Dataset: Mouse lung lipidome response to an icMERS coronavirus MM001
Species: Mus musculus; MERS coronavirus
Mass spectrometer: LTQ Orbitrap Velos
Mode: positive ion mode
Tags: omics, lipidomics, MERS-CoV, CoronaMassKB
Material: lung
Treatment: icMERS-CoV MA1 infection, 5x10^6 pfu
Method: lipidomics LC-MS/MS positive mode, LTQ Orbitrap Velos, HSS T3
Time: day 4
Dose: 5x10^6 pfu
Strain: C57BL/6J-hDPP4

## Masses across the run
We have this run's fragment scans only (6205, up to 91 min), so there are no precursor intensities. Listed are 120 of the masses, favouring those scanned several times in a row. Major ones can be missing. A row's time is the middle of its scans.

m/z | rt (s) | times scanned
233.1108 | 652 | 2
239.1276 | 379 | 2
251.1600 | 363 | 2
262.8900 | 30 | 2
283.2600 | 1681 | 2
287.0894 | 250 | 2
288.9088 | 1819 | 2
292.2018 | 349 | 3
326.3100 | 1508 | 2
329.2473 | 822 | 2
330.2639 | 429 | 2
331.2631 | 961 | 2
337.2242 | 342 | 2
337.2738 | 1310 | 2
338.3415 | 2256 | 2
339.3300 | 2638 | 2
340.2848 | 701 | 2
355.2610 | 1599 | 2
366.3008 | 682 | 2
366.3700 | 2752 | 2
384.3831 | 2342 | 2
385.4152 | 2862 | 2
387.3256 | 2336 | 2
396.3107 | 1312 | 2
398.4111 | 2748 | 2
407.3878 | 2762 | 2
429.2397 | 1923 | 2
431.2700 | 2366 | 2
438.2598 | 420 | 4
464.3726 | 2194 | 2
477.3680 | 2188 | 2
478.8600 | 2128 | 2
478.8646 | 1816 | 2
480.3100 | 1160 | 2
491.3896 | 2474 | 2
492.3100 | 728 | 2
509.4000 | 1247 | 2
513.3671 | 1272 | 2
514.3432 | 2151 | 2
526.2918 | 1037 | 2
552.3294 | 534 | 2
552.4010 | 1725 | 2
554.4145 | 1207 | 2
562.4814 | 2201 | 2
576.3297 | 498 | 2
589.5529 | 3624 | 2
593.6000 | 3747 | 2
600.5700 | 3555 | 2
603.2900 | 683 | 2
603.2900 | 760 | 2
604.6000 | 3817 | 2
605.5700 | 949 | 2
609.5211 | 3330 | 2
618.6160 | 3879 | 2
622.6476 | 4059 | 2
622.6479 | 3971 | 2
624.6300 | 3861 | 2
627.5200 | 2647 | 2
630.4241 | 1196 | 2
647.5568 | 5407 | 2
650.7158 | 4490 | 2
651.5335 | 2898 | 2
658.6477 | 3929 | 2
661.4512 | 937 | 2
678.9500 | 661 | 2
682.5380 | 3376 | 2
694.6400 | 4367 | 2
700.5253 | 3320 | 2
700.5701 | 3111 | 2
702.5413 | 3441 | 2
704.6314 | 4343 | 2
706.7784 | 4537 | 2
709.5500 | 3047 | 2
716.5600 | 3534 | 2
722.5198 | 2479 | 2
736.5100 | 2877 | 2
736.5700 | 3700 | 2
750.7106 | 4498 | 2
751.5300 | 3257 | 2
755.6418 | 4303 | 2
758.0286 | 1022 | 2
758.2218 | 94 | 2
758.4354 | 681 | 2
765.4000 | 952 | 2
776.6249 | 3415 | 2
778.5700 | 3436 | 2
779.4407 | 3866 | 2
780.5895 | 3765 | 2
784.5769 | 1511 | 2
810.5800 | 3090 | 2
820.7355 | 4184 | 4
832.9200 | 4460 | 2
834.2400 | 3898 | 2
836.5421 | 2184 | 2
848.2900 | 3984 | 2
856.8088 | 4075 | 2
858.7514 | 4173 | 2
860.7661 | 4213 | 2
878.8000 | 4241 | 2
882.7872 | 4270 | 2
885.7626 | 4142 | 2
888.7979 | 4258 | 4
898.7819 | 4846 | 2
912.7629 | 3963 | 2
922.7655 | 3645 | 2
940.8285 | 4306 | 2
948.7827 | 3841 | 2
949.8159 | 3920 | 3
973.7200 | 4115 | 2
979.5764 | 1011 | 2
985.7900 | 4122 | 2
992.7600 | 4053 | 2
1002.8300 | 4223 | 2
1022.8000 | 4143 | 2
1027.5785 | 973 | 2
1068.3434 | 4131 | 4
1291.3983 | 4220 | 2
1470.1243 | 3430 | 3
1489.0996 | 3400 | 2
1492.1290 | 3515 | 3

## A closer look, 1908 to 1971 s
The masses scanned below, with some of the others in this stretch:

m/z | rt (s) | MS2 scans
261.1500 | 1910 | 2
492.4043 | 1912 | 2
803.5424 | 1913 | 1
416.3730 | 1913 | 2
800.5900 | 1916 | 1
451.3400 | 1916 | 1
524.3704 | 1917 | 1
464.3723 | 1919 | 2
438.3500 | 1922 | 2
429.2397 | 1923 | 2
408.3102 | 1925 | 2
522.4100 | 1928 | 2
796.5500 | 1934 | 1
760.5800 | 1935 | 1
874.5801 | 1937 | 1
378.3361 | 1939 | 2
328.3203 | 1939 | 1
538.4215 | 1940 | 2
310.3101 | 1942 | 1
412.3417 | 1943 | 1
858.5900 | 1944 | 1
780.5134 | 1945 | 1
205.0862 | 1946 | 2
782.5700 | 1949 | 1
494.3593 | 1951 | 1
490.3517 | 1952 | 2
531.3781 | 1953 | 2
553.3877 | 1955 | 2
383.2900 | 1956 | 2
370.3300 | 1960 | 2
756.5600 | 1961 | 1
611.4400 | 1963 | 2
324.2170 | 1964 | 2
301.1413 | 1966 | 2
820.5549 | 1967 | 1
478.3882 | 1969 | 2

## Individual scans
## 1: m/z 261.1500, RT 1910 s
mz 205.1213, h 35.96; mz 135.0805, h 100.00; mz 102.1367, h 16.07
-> Tentative composition C16H21O3+. A better scan would help confirm this.
Peaks:
  m/z 135.0805 C9H11O+
  m/z 205.1213 C13H17O2+

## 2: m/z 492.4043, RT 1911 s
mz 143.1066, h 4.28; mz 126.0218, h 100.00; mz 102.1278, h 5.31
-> Low-mass fragments fit 102.1278 C6H16N+. Formula candidates: C27H58NO4S+ 0.14. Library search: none.

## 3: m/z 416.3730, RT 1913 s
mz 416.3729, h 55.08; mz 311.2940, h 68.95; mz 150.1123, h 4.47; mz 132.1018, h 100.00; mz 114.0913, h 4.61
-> Tentatively CCCCCCCCCCCCCCCCCC(=O)OCCN(CCO)CCO or a related isomer (C24H49NO4, [M+H]+). Likely class: Fatty Acyls.
Candidates for C24H49NO4 [M+H]+, with the chance of each:
  CCCCCCCCCCCCCCCCCC(=O)OCCN(CCO)CCO (0.38)
  something else (0.62)
Peaks:
  m/z 114.0913 C6H12NO+
  m/z 132.1018 C6H14NO2+
  m/z 150.1123 C6H16NO3+
  m/z 311.2940 C20H39O2+
  m/z 416.3729 C24H50NO4+ (precursor)

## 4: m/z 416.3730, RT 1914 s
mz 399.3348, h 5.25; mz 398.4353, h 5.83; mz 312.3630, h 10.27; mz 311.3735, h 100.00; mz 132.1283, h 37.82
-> Tentative composition C24H50NO4+.

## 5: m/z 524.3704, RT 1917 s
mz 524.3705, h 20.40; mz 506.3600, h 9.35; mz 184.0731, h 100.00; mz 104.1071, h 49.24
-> LPC 18:0, C26H54NO7P, [M+H]+; lysophosphatidylcholine by its class-specific fragments.
Peaks:
  m/z 104.1071 C5H14NO+
  m/z 184.0731 C5H15NO4P+
  m/z 506.3600 C26H53NO6P+
  m/z 524.3705 C26H55NO7P+ (precursor)

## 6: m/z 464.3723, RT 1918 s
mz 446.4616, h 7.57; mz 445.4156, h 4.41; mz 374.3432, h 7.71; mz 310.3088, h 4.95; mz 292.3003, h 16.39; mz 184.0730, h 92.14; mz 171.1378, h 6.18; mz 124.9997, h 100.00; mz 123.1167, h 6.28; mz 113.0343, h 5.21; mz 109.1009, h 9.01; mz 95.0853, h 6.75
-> Low-mass fragments fit 123.1167 C9H15+, 109.1009 C8H13+, 95.0853 C7H11+. No confident formula. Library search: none.

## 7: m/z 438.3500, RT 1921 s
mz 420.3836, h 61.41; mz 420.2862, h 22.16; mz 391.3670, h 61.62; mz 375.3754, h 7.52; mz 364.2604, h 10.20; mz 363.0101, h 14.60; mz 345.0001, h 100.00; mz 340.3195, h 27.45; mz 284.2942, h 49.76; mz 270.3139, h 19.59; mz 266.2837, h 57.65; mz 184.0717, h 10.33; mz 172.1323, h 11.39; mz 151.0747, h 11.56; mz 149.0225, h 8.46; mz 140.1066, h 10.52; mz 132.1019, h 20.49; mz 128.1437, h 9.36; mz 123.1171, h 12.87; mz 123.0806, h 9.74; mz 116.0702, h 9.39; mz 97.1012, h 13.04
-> Low-mass fragments fit 128.1437 C8H18N+, 123.1171 C9H15+, 116.0702 C5H10NO2+, 97.1012 C7H13+. No confident formula. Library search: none.

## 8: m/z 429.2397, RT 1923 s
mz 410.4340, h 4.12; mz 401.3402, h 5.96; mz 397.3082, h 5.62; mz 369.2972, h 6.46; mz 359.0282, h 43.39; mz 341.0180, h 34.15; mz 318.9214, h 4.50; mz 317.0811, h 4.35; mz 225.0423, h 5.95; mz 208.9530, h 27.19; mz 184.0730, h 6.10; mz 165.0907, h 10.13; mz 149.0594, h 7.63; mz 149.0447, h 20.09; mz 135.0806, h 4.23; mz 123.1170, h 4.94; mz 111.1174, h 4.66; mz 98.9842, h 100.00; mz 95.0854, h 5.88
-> Reads as siloxane background ion.

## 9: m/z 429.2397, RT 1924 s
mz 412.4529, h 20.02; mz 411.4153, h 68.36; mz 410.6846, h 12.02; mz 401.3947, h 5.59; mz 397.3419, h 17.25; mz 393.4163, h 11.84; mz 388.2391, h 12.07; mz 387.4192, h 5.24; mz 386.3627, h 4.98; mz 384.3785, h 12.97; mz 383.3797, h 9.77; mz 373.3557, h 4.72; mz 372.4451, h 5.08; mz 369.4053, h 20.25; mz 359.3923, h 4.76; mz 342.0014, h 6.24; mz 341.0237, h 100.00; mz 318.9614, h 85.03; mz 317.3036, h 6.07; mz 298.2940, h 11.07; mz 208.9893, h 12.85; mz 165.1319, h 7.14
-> Reads as siloxane background ion. A better scan would help confirm this.

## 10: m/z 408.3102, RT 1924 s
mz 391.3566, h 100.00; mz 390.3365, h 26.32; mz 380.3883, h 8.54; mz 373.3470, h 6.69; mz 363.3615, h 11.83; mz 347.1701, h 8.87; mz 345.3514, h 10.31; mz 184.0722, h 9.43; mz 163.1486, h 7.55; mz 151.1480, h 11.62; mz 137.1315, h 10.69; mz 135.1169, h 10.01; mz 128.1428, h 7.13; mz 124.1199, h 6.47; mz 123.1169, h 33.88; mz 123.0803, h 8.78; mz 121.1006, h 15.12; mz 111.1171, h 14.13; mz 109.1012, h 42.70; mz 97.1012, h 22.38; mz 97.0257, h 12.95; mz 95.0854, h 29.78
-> Tentative composition C24H42NO4+.
Peaks:
  m/z 95.0854 C7H11+
  m/z 97.1012 C7H13+
  m/z 109.1012 C8H13+
  m/z 111.1171 C8H15+
  m/z 121.1006 C9H13+
  m/z 123.0803 C8H11O+
  m/z 123.1169 C9H15+
  m/z 135.1169 C10H15+
  m/z 137.1315 C10H17+
  m/z 151.1480 C11H19+
  m/z 163.1486 C12H19+

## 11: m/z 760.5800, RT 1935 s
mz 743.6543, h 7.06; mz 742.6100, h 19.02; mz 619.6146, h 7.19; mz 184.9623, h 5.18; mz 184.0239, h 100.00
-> Tentative composition C42H83NO8P+.
Peaks:
  m/z 184.0239 C7H6NO5+

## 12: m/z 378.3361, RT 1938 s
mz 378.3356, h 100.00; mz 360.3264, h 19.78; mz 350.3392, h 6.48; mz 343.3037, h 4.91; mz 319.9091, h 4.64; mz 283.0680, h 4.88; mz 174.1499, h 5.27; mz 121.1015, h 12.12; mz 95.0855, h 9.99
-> Composition C24H44NO2+; not identified further.
Peaks:
  m/z 95.0855 C7H11+
  m/z 121.1015 C9H13+
  m/z 174.1499 C9H20NO2+
  m/z 350.3392 C23H44NO+
  m/z 360.3264 C24H42NO+
  m/z 378.3356 C24H44NO2+ (precursor)

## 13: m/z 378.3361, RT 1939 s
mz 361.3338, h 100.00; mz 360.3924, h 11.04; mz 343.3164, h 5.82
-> Tentative composition C24H44NO2+.
Peaks:
  m/z 361.3338 C24H43NO+•

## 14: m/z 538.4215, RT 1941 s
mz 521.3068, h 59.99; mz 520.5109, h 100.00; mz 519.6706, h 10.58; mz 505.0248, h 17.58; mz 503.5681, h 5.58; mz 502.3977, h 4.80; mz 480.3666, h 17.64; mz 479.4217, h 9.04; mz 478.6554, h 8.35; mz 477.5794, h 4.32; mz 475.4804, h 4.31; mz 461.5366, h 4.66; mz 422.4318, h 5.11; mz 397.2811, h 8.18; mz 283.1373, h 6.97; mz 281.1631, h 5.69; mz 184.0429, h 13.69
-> Composition C28H61NO6P+; not identified further. A better scan would help confirm this.

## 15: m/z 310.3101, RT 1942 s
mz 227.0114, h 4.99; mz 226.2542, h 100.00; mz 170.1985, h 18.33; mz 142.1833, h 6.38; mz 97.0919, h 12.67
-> Likely formula C20H39NO ([M+H]+, ion C20H40NO+). Likely class: Piperidines.
Peaks:
  m/z 226.2542 C15H32N+

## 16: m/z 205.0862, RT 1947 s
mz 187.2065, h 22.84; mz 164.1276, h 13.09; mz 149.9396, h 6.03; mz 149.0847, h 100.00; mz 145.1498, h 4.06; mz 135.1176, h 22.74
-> No confident formula. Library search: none.

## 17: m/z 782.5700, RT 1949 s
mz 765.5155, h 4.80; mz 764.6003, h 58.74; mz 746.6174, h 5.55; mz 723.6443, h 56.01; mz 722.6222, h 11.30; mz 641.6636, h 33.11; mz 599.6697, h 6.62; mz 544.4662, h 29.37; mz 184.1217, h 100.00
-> Tentative composition C44H81NO8P+. A better scan would help confirm this. Much of the strong signal is not assigned to this ion.

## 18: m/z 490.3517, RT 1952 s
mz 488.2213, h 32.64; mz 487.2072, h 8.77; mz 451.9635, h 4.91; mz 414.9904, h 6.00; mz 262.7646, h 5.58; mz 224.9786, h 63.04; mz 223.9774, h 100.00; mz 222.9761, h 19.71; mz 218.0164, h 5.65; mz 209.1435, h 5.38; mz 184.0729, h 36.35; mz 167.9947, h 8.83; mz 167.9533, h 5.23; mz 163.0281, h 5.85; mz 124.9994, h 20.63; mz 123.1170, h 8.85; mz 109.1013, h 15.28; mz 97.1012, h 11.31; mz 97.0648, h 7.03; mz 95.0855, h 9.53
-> Low-mass fragments fit 123.1170 C9H15+, 109.1013 C8H13+, 97.1012 C7H13+, 95.0855 C7H11+. No confident formula. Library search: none.

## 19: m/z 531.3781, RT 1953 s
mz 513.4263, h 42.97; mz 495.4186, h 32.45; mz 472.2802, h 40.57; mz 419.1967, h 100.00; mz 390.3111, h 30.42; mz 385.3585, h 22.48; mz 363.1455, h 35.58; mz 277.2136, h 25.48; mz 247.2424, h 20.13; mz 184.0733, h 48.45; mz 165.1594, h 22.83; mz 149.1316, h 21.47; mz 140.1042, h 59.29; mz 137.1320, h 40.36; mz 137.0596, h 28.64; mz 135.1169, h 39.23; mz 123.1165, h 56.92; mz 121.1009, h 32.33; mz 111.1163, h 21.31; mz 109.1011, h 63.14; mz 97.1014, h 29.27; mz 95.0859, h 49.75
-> Low-mass fragments fit 137.1320 C10H17+, 135.1169 C10H15+, 123.1165 C9H15+, 121.1009 C9H13+, 111.1163 C8H15+, 109.1011 C8H13+, 97.1014 C7H13+, 95.0859 C7H11+. No confident formula. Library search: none.

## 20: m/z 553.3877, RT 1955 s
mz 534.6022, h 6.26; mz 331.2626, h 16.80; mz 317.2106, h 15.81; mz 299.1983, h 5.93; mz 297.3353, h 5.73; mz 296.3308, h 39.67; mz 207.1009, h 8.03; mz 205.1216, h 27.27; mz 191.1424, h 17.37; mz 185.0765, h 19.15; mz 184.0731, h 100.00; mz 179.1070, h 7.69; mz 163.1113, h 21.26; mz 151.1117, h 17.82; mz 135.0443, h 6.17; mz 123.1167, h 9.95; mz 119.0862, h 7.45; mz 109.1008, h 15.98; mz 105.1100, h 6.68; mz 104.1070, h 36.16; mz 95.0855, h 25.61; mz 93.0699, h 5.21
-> Low-mass fragments fit 123.1167 C9H15+, 119.0862 C9H11+, 109.1008 C8H13+, 104.1070 C5H14NO+, 95.0855 C7H11+, 93.0699 C7H9+. Possible markers: 104.1070 (choline). No confident formula. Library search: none.

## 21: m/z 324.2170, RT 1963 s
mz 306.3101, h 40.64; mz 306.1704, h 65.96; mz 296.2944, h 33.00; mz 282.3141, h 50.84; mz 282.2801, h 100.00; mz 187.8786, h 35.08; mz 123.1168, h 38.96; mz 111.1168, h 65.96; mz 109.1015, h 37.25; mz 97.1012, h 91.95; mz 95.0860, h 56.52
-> Tentative composition C18H30NO4+.

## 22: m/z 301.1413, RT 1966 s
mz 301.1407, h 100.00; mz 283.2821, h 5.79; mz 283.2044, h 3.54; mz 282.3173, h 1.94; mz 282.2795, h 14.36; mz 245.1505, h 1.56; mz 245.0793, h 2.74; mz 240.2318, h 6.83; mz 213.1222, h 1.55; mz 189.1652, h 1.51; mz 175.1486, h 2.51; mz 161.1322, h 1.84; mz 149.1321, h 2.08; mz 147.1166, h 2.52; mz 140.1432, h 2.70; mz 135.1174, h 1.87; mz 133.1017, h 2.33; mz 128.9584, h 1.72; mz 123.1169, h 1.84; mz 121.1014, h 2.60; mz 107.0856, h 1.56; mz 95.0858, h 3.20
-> Precursor loses C4H8 to 245.0793. Low-mass fragments fit 161.1322 C12H17+, 149.1321 C11H17+, 147.1166 C11H15+, 140.1432 C9H18N+, 135.1174 C10H15+, 133.1017 C10H13+, 123.1169 C9H15+, 121.1014 C9H13+, 107.0856 C8H11+, 95.0858 C7H11+. No confident formula. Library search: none.

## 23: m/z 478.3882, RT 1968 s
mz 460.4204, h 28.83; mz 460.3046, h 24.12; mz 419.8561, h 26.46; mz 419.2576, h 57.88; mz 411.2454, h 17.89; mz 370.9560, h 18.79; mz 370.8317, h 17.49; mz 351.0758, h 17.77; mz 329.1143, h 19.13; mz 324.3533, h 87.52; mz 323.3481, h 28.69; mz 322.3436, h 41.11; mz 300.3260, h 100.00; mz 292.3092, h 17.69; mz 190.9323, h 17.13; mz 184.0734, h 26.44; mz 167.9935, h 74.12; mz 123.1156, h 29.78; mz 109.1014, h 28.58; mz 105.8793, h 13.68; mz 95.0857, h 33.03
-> Tentative composition C29H52NO4+.

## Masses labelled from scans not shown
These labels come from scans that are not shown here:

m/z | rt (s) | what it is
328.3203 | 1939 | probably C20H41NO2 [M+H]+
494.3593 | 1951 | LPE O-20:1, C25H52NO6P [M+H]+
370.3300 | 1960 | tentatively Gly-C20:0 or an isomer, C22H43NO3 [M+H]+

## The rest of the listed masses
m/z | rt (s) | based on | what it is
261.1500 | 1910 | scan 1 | tentatively C16H21O3+
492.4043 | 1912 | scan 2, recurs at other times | unlabelled (perhaps background, or a peak's tail)
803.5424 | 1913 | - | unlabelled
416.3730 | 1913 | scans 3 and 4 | tentatively CCCCCCCCCCCCCCCCCC(=O)OCCN(CCO)CCO or an isomer, C24H49NO4 [M+H]+, usually a lab contaminant
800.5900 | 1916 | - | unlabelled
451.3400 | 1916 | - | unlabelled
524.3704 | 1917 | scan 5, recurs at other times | LPC 18:0, C26H54NO7P [M+H]+ (perhaps background, or a peak's tail)
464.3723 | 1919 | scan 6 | unlabelled
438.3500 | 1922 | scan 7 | unlabelled
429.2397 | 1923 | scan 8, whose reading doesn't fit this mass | unlabelled
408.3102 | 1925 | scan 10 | tentatively C24H42NO4+
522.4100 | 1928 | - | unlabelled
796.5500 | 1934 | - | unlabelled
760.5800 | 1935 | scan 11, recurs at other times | tentatively C42H83NO8P+ (perhaps background, or a peak's tail)
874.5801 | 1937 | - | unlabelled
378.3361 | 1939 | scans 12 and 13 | C24H44NO2+
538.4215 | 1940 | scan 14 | probably C28H61NO6P+
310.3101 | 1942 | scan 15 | probably C20H39NO [M+H]+
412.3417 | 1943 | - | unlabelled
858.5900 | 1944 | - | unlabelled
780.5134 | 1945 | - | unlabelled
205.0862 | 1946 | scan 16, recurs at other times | unlabelled (perhaps background, or a peak's tail)
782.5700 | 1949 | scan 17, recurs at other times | tentatively C44H81NO8P+ (the spectrum may be mixed) (perhaps background, or a peak's tail)
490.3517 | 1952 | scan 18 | unlabelled
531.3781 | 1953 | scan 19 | unlabelled
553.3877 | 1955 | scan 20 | unlabelled
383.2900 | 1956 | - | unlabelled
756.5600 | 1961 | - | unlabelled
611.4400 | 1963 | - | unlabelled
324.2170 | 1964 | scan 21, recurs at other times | tentatively C18H30NO4+ (perhaps background, or a peak's tail)
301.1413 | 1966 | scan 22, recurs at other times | unlabelled (perhaps background, or a peak's tail)
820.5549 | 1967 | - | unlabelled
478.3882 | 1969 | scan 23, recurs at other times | tentatively C29H52NO4+ (perhaps background, or a peak's tail)